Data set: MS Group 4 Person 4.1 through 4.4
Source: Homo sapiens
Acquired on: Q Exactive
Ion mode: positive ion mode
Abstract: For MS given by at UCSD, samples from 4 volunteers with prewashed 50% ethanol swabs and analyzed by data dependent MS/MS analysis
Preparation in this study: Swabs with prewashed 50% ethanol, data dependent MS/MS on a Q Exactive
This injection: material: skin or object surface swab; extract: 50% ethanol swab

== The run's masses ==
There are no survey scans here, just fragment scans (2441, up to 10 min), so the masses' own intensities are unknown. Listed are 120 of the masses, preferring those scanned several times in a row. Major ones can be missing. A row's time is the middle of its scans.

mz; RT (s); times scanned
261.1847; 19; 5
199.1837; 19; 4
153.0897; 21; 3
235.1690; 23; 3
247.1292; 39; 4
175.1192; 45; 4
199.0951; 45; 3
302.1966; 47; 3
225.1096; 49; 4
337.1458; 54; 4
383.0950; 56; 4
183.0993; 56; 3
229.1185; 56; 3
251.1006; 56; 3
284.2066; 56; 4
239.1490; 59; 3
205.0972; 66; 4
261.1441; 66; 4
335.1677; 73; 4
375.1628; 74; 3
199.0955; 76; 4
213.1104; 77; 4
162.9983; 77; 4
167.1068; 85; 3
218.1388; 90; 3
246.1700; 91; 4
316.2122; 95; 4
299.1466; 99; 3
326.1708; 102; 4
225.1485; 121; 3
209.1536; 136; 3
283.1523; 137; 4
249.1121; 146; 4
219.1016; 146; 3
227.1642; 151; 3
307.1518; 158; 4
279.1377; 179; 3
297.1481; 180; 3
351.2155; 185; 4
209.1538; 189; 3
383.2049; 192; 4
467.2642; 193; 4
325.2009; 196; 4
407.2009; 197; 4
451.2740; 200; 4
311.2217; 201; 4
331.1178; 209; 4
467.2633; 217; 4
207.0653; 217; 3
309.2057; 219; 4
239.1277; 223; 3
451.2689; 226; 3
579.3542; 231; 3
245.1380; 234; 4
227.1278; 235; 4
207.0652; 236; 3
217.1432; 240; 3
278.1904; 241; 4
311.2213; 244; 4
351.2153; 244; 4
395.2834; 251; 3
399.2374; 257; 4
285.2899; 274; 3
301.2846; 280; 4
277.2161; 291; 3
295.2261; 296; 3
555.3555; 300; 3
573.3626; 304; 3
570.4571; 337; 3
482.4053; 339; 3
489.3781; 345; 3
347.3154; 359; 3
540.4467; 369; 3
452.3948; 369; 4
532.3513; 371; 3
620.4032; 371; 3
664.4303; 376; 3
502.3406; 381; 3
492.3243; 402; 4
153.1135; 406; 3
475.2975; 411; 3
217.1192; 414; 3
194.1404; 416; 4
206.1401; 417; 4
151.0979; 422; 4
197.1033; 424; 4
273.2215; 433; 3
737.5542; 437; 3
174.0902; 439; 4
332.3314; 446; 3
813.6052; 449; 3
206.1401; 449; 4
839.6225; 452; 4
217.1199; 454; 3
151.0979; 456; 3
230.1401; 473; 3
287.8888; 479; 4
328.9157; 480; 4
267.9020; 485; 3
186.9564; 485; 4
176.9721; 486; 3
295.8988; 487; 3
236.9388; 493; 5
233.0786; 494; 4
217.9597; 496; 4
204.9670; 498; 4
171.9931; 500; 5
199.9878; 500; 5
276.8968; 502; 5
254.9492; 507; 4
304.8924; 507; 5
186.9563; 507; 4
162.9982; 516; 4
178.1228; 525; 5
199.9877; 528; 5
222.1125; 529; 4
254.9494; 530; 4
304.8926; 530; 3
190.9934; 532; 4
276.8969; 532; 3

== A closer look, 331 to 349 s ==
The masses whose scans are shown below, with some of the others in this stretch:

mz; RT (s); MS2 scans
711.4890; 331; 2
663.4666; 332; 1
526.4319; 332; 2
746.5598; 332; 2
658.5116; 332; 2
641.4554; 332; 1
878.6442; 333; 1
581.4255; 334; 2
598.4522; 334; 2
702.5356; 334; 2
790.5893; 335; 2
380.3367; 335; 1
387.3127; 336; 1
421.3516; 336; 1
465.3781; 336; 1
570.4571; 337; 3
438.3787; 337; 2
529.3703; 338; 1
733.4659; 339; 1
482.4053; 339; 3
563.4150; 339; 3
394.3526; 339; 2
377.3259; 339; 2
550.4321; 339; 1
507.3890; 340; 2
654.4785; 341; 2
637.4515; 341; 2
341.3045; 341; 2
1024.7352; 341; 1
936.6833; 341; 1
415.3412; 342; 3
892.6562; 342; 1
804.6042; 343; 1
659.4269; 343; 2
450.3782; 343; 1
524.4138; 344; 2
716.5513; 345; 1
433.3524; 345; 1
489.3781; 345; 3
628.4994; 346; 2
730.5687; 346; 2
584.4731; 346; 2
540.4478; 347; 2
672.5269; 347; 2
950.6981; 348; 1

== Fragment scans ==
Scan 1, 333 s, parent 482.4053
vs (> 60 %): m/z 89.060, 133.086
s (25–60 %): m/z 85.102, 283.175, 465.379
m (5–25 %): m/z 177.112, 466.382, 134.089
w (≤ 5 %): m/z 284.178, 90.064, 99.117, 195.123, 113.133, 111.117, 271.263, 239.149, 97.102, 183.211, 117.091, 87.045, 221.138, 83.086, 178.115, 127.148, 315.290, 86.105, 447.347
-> C25H56NO7+; most likely C25H52O7 as [M+NH4]+. No structure assigned.
Fragment ions:
465.379: C25H53O7+ loss of NH3
283.175: C12H27O7+
99.117: C7H15+
85.102: C6H13+

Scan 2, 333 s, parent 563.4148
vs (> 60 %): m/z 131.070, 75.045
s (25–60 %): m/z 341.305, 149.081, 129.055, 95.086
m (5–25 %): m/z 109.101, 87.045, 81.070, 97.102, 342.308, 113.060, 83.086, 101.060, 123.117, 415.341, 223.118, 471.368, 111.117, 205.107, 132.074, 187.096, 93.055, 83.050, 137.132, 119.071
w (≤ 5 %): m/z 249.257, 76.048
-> C30H59O9+; most likely C30H58O9 as [M+H]+. No structure assigned.
Fragment ions:
471.368: C27H51O6+ loss of C3H8O3
415.341: C24H47O5+
341.305: C21H41O3+
249.257: C18H33+
223.118: C9H19O6+
205.107: C9H17O5+
187.096: C9H15O4+
149.081: C6H13O4+
137.132: C10H17+
131.070: C6H11O3+
129.055: C6H9O3+
123.117: C9H15+
119.071: C5H11O3+
113.060: C6H9O2+
111.117: C8H15+
109.101: C8H13+
101.060: C5H9O2+
97.102: C7H13+
95.086: C7H11+
93.055: C3H9O3+
87.045: C4H7O2+
83.086: C6H11+
83.050: C5H7O+
81.070: C6H9+
75.045: C3H7O2+

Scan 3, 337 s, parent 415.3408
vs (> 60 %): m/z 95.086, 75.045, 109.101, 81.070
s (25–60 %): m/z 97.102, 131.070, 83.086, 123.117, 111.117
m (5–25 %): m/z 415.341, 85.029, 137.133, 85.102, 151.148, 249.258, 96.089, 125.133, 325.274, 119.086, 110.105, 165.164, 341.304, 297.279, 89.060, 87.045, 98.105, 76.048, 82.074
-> C24H47O5+; most likely C24H46O5 as [M+H]+. No structure assigned.
Fragment ions:
415.341: C24H47O5+ (precursor)
341.304: C21H41O3+ loss of C3H6O2
325.274: C20H37O3+ loss of C4H10O2
297.279: C19H37O2+
249.258: C18H33+
165.164: C12H21+
151.148: C11H19+
137.133: C10H17+
131.070: C6H11O3+
125.133: C9H17+
123.117: C9H15+
119.086: C9H11+
111.117: C8H15+
109.101: C8H13+
97.102: C7H13+
95.086: C7H11+
87.045: C4H7O2+
85.102: C6H13+
85.029: C4H5O2+
83.086: C6H11+
81.070: C6H9+
75.045: C3H7O2+

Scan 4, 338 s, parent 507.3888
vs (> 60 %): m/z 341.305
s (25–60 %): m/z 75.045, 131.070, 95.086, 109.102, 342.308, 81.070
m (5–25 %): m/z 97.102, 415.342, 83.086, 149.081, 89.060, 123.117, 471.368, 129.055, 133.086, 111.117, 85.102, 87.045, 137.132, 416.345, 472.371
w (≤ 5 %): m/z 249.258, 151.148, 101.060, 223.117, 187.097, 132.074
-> [M+H]+ of C27H54O8; a weak lead is CCCCCCCCCCCCCCCCCC(=O)OCC(O)COCC(O)COCC(O)CO or something close to it.
Structure candidates for C27H54O8 [M+H]+, most likely first:
CCCCCCCCCCCCCCCCCC(=O)OCC(O)COCC(O)COCC(O)CO 0.27
CC(C)CCCCCCCCCCCCCCC(=O)OCC(O)COCC(O)COCC(O)CO 0.13
1,3-bis(2,3-dihydroxypropoxy)propan-2-yl octadecanoate, CCCCCCCCCCCCCCCCCC(=O)OC(COCC(O)CO)COCC(O)CO 0.05
none of these 0.55
Fragment ions:
471.368: C27H51O6+ loss of 2 H2O
415.342: C24H47O5+ loss of C3H8O3
341.305: C21H41O3+
249.258: C18H33+
151.148: C11H19+
149.081: C6H13O4+
137.132: C10H17+
131.070: C6H11O3+
129.055: C6H9O3+
123.117: C9H15+
111.117: C8H15+
109.102: C8H13+
101.060: C5H9O2+
97.102: C7H13+
95.086: C7H11+
87.045: C4H7O2+
85.102: C6H13+
83.086: C6H11+
81.070: C6H9+
75.045: C3H7O2+

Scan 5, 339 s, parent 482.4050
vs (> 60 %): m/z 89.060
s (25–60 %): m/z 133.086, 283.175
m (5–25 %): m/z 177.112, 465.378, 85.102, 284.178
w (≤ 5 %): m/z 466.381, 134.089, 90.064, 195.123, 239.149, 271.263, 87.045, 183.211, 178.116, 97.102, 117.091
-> C25H56NO7+; most likely C25H52O7 as [M+NH4]+. No structure assigned.
Structure candidates for C25H52O7 [M+NH4]+, most likely first:
CCCCCCCCCCCCCOCCOCCOCCOCCOCCOCCO 0.27
CCCCCCCCCCCC(C)OCCOCCOCCOCCOCCOCCO (in silico) 0.08
none of these 0.65
Fragment ions:
465.378: C25H53O7+ loss of NH3
283.175: C12H27O7+
85.102: C6H13+

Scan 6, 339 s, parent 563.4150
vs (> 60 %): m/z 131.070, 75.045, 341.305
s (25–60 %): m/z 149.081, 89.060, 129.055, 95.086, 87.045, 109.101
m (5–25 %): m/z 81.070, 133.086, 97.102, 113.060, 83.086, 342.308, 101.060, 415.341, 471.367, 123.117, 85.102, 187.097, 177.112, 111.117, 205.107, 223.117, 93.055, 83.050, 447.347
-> C30H59O9+; most likely C30H58O9 as [M+H]+. No structure assigned.
Fragment ions:
471.367: C27H51O6+ loss of C3H8O3
447.347: C28H47O4+
415.341: C24H47O5+
341.305: C21H41O3+
223.117: C9H19O6+
205.107: C9H17O5+
187.097: C9H15O4+
177.112: C8H17O4+
149.081: C6H13O4+
133.086: C6H13O3+
131.070: C6H11O3+
129.055: C6H9O3+
123.117: C9H15+
113.060: C6H9O2+
111.117: C8H15+
109.101: C8H13+
101.060: C5H9O2+
97.102: C7H13+
95.086: C7H11+
93.055: C3H9O3+
89.060: C4H9O2+
87.045: C4H7O2+
85.102: C6H13+
83.086: C6H11+
83.050: C5H7O+
81.070: C6H9+
75.045: C3H7O2+

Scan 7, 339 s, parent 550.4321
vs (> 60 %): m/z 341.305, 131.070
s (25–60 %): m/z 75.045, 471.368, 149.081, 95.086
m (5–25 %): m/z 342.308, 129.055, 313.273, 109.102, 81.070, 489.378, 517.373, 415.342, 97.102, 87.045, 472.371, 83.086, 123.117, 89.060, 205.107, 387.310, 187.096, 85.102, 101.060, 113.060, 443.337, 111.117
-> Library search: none. Ranked ion formulas (unconfirmed): C29H60NO8+ 0.55. Top candidate: [M+NH4]+ of C29H56O8. Assuming C29H60NO8+: assigned ions: 489.378 C27H53O7+, 471.368 C27H51O6+, 415.342 C24H47O5+, 387.310 C22H43O5+, 341.305 C21H41O3+, 313.273 C19H37O3+, 205.107 C9H17O5+, 187.096 C9H15O4+, 149.081 C6H13O4+, 131.070 C6H11O3+, 129.055 C6H9O3+, 123.117 C9H15+, 113.060 C6H9O2+, 111.117 C8H15+, 109.102 C8H13+, 101.060 C5H9O2+, 97.102 C7H13+, 95.086 C7H11+, 87.045 C4H7O2+, 85.102 C6H13+, 83.086 C6H11+, 81.070 C6H9+, 75.045 C3H7O2+.

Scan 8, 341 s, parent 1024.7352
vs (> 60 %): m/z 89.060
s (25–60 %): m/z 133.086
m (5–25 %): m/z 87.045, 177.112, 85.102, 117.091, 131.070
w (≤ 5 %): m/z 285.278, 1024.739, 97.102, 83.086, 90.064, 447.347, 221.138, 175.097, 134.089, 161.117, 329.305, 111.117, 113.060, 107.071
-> [M+NH4]+ of C50H102O19; a weak lead is CCCCCCCCCCCCCCOCCOCCOCCOCCOCCOCCOCCOCCOCCOCCOCCOCCOCCOCCOCCOCCOCCOCCO or something close to it.
Structure candidates for C50H102O19 [M+NH4]+, most likely first:
CCCCCCCCCCCCCCOCCOCCOCCOCCOCCOCCOCCOCCOCCOCCOCCOCCOCCOCCOCCOCCOCCOCCO 0.33
none of these 0.67
Fragment ions:
1024.739: C50H106NO19+ (precursor)
285.278: C18H37O2+
177.112: C8H17O4+
133.086: C6H13O3+
131.070: C6H11O3+
117.091: C6H13O2+
97.102: C7H13+
89.060: C4H9O2+
87.045: C4H7O2+
85.102: C6H13+

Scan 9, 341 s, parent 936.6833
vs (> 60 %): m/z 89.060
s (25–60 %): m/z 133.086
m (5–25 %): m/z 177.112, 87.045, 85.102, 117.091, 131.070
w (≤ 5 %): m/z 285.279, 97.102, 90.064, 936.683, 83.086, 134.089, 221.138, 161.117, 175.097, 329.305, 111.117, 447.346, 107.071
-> [M+NH4]+ of C46H94O17; a weak lead is CCCCCCCCCCCCCCOCCOCCOCCOCCOCCOCCOCCOCCOCCOCCOCCOCCOCCOCCOCCOCCO or something close to it.
Structure candidates for C46H94O17 [M+NH4]+, most likely first:
CCCCCCCCCCCCCCOCCOCCOCCOCCOCCOCCOCCOCCOCCOCCOCCOCCOCCOCCOCCOCCO 0.41
none of these 0.59
Fragment ions:
936.683: C46H98NO17+ (precursor)
285.279: C18H37O2+
177.112: C8H17O4+
133.086: C6H13O3+
131.070: C6H11O3+
117.091: C6H13O2+
97.102: C7H13+
89.060: C4H9O2+
87.045: C4H7O2+
85.102: C6H13+

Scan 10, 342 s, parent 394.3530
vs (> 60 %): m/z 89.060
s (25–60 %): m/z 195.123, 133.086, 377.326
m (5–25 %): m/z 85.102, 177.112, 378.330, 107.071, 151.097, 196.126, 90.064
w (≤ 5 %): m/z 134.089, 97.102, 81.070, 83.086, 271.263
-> C21H48NO5+; most likely C21H44O5 as [M+NH4]+. No structure assigned.
Fragment ions:
377.326: C21H45O5+ loss of NH3
195.123: C8H19O5+
151.097: C6H15O4+
107.071: C4H11O3+
85.102: C6H13+

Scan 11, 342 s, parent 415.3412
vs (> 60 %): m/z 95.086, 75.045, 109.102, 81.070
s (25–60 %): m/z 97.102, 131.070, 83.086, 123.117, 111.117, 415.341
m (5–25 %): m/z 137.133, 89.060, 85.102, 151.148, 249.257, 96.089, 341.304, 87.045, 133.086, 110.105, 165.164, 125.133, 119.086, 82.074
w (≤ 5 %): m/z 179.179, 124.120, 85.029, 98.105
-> C24H47O5+; most likely C24H46O5 as [M+H]+. No structure assigned.
Fragment ions:
415.341: C24H47O5+ (precursor)
341.304: C21H41O3+ loss of C3H6O2
249.257: C18H33+
179.179: C13H23+
165.164: C12H21+
151.148: C11H19+
137.133: C10H17+
131.070: C6H11O3+
125.133: C9H17+
123.117: C9H15+
119.086: C9H11+
111.117: C8H15+
109.102: C8H13+
97.102: C7H13+
95.086: C7H11+
87.045: C4H7O2+
85.102: C6H13+
85.029: C4H5O2+
83.086: C6H11+
81.070: C6H9+
75.045: C3H7O2+

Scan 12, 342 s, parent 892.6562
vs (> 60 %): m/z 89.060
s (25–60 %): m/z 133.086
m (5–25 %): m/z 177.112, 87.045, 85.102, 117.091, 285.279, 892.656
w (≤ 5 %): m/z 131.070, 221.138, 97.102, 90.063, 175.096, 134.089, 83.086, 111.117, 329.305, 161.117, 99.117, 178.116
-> [M+NH4]+ of C44H90O16; a weak lead is CCCCCCCCCCCCCCOCCOCCOCCOCCOCCOCCOCCOCCOCCOCCOCCOCCOCCOCCOCCO or something close to it.
Structure candidates for C44H90O16 [M+NH4]+, most likely first:
CCCCCCCCCCCCCCOCCOCCOCCOCCOCCOCCOCCOCCOCCOCCOCCOCCOCCOCCOCCO 0.33
none of these 0.67
Fragment ions:
892.656: C44H94NO16+ (precursor)
285.279: C18H37O2+
221.138: C10H21O5+
177.112: C8H17O4+
133.086: C6H13O3+
131.070: C6H11O3+
117.091: C6H13O2+
97.102: C7H13+
89.060: C4H9O2+
87.045: C4H7O2+
85.102: C6H13+

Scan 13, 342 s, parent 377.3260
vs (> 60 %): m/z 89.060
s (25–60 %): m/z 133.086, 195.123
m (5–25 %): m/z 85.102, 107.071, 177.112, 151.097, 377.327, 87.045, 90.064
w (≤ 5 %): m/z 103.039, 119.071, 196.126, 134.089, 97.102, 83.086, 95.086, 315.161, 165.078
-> Appears at about the same time as scan 10, and the two masses fit one molecule, C21H44O5, as [M+NH4]+ there and [M+H]+ here. The ion is then C21H45O5+.
Structure candidates for C21H44O5 [M+H]+, most likely first:
2-[2-[2-(2-tridecoxyethoxy)ethoxy]ethoxy]ethanol, CCCCCCCCCCCCCOCCOCCOCCOCCO 0.43
2-[2-[2-[2-(11-methyldodecoxy)ethoxy]ethoxy]ethoxy]ethanol, CC(C)CCCCCCCCCCOCCOCCOCCOCCO 0.05
none of these 0.52
Fragment ions:
377.327: C21H45O5+ (precursor)
195.123: C8H19O5+
151.097: C6H15O4+
107.071: C4H11O3+
103.039: C4H7O3+
87.045: C4H7O2+
85.102: C6H13+

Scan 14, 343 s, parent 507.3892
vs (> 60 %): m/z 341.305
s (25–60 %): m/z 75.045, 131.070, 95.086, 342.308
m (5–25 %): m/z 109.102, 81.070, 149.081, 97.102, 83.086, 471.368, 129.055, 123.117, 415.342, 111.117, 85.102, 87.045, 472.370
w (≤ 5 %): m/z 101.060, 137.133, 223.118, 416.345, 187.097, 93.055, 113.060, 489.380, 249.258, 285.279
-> [M+H]+ of C27H54O8; a weak lead is CCCCCCCCCCCCCCCCCC(=O)OCC(O)COCC(O)COCC(O)CO or something close to it. Likely class: Glycerolipids.
Structure candidates for C27H54O8 [M+H]+, most likely first:
CCCCCCCCCCCCCCCCCC(=O)OCC(O)COCC(O)COCC(O)CO 0.27
CC(C)CCCCCCCCCCCCCCC(=O)OCC(O)COCC(O)COCC(O)CO 0.13
1,3-bis(2,3-dihydroxypropoxy)propan-2-yl octadecanoate, CCCCCCCCCCCCCCCCCC(=O)OC(COCC(O)CO)COCC(O)CO 0.05
none of these 0.55
Fragment ions:
471.368: C27H51O6+ loss of 2 H2O
415.342: C24H47O5+ loss of C3H8O3
341.305: C21H41O3+
149.081: C6H13O4+
137.133: C10H17+
131.070: C6H11O3+
129.055: C6H9O3+
123.117: C9H15+
111.117: C8H15+
109.102: C8H13+
101.060: C5H9O2+
97.102: C7H13+
95.086: C7H11+
87.045: C4H7O2+
85.102: C6H13+
83.086: C6H11+
81.070: C6H9+
75.045: C3H7O2+

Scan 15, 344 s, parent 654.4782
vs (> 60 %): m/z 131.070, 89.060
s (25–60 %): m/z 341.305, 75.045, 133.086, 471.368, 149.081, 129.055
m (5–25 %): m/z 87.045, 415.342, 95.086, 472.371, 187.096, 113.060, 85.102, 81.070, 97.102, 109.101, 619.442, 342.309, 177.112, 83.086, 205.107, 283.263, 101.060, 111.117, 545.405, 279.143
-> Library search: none. No confident formula. Neutral losses: H2O + NH3 to 619.442. Fragments with one fitting formula: 131.070 C6H11O3+, 129.055 C6H9O3+, 113.060 C6H9O2+, 111.117 C8H15+, 109.101 C8H13+, 101.060 C5H9O2+, 97.102 C7H13+, 95.086 C7H11+, 89.060 C4H9O2+, 87.045 C4H7O2+, 85.102 C6H13+, 83.086 C6H11+, 81.070 C6H9+, 75.045 C3H7O2+.

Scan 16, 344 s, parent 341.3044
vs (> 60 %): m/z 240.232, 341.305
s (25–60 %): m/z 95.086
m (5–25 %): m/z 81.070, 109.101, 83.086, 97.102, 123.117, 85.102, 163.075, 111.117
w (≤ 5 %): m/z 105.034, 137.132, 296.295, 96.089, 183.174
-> Ion formula probably C21H41O3+. May be an in-source fragment.

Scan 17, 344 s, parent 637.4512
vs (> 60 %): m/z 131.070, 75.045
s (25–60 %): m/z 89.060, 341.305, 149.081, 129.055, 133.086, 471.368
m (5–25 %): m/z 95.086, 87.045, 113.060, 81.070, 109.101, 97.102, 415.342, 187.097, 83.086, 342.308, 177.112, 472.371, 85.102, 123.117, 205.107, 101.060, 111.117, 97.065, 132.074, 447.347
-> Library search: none. Ranked ion formulas (unconfirmed): C33H65O11+ 0.56. Top candidate: [M+H]+ of C33H64O11. Assuming C33H65O11+: fragment formulas: 471.368 C27H51O6+, 415.342 C24H47O5+, 341.305 C21H41O3+, 205.107 C9H17O5+, 187.097 C9H15O4+, 177.112 C8H17O4+, 149.081 C6H13O4+, 133.086 C6H13O3+, 131.070 C6H11O3+, 129.055 C6H9O3+, 123.117 C9H15+, 113.060 C6H9O2+, 111.117 C8H15+, 109.101 C8H13+, 101.060 C5H9O2+, 97.102 C7H13+, 97.065 C6H9O+, 95.086 C7H11+, 89.060 C4H9O2+, 87.045 C4H7O2+, 85.102 C6H13+, 83.086 C6H11+, 81.070 C6H9+, 75.045 C3H7O2+.

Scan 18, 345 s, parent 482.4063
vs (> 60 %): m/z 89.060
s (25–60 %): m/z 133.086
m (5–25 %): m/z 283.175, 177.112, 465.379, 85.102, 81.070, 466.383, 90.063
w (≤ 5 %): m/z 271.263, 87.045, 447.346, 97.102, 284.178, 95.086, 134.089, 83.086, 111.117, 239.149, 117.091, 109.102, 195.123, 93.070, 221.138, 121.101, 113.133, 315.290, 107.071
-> C25H56NO7+; most likely C25H52O7 as [M+NH4]+. No structure assigned.
Fragment ions:
465.379: C25H53O7+ loss of NH3
283.175: C12H27O7+
97.102: C7H13+
87.045: C4H7O2+
85.102: C6H13+
81.070: C6H9+

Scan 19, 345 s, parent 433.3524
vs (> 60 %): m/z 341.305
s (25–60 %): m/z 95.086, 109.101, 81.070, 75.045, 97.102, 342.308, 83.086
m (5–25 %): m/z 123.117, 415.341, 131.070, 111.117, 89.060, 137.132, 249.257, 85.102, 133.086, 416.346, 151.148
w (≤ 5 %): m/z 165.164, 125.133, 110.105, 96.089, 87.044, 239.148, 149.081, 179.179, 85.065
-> [M+H]+ of C24H48O6; a weak lead is 3-(2,3-Dihydroxypropoxy)-2-hydroxypropyl stearate, CCCCCCCCCCCCCCCCCC(=O)OCC(O)COCC(O)CO or something close to it. Likely class: Glycerolipids.
Fragment ions:
415.341: C24H47O5+ loss of H2O
341.305: C21H41O3+ loss of C3H8O3
165.164: C12H21+
151.148: C11H19+
137.132: C10H17+
131.070: C6H11O3+
125.133: C9H17+
123.117: C9H15+
111.117: C8H15+
109.101: C8H13+
97.102: C7H13+
95.086: C7H11+
85.102: C6H13+
83.086: C6H11+
81.070: C6H9+
75.045: C3H7O2+

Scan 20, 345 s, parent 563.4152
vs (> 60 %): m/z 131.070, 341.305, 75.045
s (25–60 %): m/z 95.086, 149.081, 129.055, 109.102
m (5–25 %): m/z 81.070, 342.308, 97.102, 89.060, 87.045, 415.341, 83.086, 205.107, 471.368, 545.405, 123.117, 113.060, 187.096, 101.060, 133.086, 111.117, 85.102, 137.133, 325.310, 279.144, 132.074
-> C30H59O9+; most likely C30H58O9 as [M+H]+. No structure assigned.
Fragment ions:
545.405: C30H57O8+ loss of H2O
471.368: C27H51O6+ loss of C3H8O3
415.341: C24H47O5+
341.305: C21H41O3+
325.310: C21H41O2+
279.144: C12H23O7+
205.107: C9H17O5+
187.096: C9H15O4+
149.081: C6H13O4+
137.133: C10H17+
133.086: C6H13O3+
131.070: C6H11O3+
129.055: C6H9O3+
123.117: C9H15+
113.060: C6H9O2+
111.117: C8H15+
109.102: C8H13+
101.060: C5H9O2+
97.102: C7H13+
95.086: C7H11+
89.060: C4H9O2+
87.045: C4H7O2+
85.102: C6H13+
83.086: C6H11+
81.070: C6H9+
75.045: C3H7O2+

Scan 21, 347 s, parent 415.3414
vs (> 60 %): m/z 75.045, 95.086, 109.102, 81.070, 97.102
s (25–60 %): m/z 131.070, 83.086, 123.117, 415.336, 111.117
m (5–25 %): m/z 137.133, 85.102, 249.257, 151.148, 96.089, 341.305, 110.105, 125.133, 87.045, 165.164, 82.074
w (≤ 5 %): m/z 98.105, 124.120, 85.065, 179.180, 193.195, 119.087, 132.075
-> Elutes with scan 19, and together they fit one molecule, C24H48O6, as [M+H]+ there and [M+H-H2O]+ here. The ion is then C24H47O5+.
Fragment ions:
341.305: C21H41O3+ loss of C3H6O2
249.257: C18H33+
193.195: C14H25+
179.180: C13H23+
165.164: C12H21+
151.148: C11H19+
137.133: C10H17+
131.070: C6H11O3+
125.133: C9H17+
123.117: C9H15+
111.117: C8H15+
109.102: C8H13+
97.102: C7H13+
95.086: C7H11+
87.045: C4H7O2+
85.102: C6H13+
85.065: C5H9O+
83.086: C6H11+
81.070: C6H9+
75.045: C3H7O2+

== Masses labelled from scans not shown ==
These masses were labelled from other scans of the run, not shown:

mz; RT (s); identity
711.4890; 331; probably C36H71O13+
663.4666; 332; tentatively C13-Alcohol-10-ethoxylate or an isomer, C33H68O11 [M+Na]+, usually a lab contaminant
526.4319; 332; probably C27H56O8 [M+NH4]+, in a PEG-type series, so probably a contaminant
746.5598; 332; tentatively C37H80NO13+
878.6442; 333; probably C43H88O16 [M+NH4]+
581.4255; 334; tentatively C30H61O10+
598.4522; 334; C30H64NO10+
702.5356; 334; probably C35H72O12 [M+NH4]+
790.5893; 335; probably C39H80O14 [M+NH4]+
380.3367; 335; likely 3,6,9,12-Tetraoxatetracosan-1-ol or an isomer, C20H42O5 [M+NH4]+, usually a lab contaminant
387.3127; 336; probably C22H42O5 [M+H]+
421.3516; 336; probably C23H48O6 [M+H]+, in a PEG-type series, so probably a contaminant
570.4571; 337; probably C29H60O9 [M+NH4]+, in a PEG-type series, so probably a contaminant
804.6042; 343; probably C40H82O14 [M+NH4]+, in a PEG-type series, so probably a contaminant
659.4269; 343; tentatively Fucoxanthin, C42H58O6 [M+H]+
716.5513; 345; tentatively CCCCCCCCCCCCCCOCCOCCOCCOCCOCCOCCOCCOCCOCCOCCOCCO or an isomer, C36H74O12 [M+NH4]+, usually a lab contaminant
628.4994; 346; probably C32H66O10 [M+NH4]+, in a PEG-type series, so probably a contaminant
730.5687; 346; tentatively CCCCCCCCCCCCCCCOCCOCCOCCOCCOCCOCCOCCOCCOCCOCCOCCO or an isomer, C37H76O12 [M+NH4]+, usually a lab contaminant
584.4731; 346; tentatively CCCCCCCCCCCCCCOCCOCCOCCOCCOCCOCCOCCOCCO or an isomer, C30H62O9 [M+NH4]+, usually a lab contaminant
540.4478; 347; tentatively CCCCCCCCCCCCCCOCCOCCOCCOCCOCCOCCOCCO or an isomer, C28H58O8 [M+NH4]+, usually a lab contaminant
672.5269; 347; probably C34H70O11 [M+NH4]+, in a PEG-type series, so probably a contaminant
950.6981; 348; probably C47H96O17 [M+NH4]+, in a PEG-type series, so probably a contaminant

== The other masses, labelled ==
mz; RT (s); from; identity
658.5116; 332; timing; probably [M+NH4]+ of the molecule that gives 663.4666 (tentatively C13-Alcohol-10-ethoxylate or an isomer), usually a lab contaminant
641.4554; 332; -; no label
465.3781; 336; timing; probably [M+H]+ of the molecule that gives 482.4053 (C25H52O7), in a PEG-type series, so probably a contaminant
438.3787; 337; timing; probably [M+NH4]+ of the molecule that gives 421.3516 (C23H48O6), in a PEG-type series, so probably a contaminant
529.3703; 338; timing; probably [M+Na]+ of the molecule that gives 507.3890 (tentatively CCCCCCCCCCCCCCCCCC(=O)OCC(O)COCC(O)COCC(O)CO or an isomer), usually a lab contaminant
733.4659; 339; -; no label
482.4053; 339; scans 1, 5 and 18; probably C25H52O7 [M+NH4]+, in a PEG-type series, so probably a contaminant
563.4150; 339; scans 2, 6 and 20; probably C30H58O9 [M+H]+
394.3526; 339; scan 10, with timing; probably [M+NH4]+ of the molecule that gives 377.3259 (C21H44O5), in a PEG-type series, so probably a contaminant
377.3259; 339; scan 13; probably C21H44O5 [M+H]+, in a PEG-type series, so probably a contaminant
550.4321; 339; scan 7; no label
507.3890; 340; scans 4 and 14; tentatively CCCCCCCCCCCCCCCCCC(=O)OCC(O)COCC(O)COCC(O)CO or an isomer, C27H54O8 [M+H]+, usually a lab contaminant
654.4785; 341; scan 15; no label
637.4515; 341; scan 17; no label
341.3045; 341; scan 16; tentatively C21H41O3+
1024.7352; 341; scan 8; tentatively CCCCCCCCCCCCCCOCCOCCOCCOCCOCCOCCOCCOCCOCCOCCOCCOCCOCCOCCOCCOCCOCCOCCO or an isomer, C50H102O19 [M+NH4]+, usually a lab contaminant
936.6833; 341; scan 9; tentatively CCCCCCCCCCCCCCOCCOCCOCCOCCOCCOCCOCCOCCOCCOCCOCCOCCOCCOCCOCCOCCO or an isomer, C46H94O17 [M+NH4]+, usually a lab contaminant
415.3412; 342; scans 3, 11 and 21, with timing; probably [M+H-H2O]+ of the molecule that gives 433.3524 (C24H48O6), usually a lab contaminant
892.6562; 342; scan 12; tentatively CCCCCCCCCCCCCCOCCOCCOCCOCCOCCOCCOCCOCCOCCOCCOCCOCCOCCOCCOCCO or an isomer, C44H90O16 [M+NH4]+, usually a lab contaminant
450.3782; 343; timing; probably [M+NH4]+ of the molecule that gives 433.3524 (C24H48O6), usually a lab contaminant
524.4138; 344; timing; probably [M+NH4]+ of the molecule that gives 507.3890 (tentatively CCCCCCCCCCCCCCCCCC(=O)OCC(O)COCC(O)COCC(O)CO or an isomer), usually a lab contaminant
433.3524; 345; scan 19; tentatively 3-(2,3-Dihydroxypropoxy)-2-hydroxypropyl stearate or an isomer, C24H48O6 [M+H]+, usually a lab contaminant
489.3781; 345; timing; probably [M+H-H2O]+ of the molecule that gives 507.3890 (tentatively CCCCCCCCCCCCCCCCCC(=O)OCC(O)COCC(O)COCC(O)CO or an isomer), usually a lab contaminant

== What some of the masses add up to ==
- At 332 s, 2 masses probably come from one molecule, tentatively C13-Alcohol-10-ethoxylate or an isomer (C33H68O11), usually a lab contaminant: 663.4666 [M+Na]+ and 658.5116 [M+NH4]+.
- At 336 s, 2 masses probably come from one molecule, C23H48O6, in a PEG-type series, so probably a contaminant: 421.3516 [M+H]+ and 438.3787 [M+NH4]+.
- At 339 s, 2 masses probably come from one molecule, C25H52O7, in a PEG-type series, so probably a contaminant: 482.4053 [M+NH4]+ and 465.3781 [M+H]+.
- At 339 s, 2 masses probably come from one molecule, C21H44O5, in a PEG-type series, so probably a contaminant: 377.3259 [M+H]+ and 394.3526 [M+NH4]+.
- At 340 s, 4 masses probably come from one molecule, tentatively CCCCCCCCCCCCCCCCCC(=O)OCC(O)COCC(O)COCC(O)CO or an isomer (C27H54O8), usually a lab contaminant: 507.3890 [M+H]+, 529.3703 [M+Na]+, 524.4138 [M+NH4]+ and 489.3781 [M+H-H2O]+.
- At 345 s, 3 masses probably come from one molecule, tentatively 3-(2,3-Dihydroxypropoxy)-2-hydroxypropyl stearate or an isomer (C24H48O6), usually a lab contaminant: 433.3524 [M+H]+, 450.3782 [M+NH4]+ and 415.3412 [M+H-H2O]+.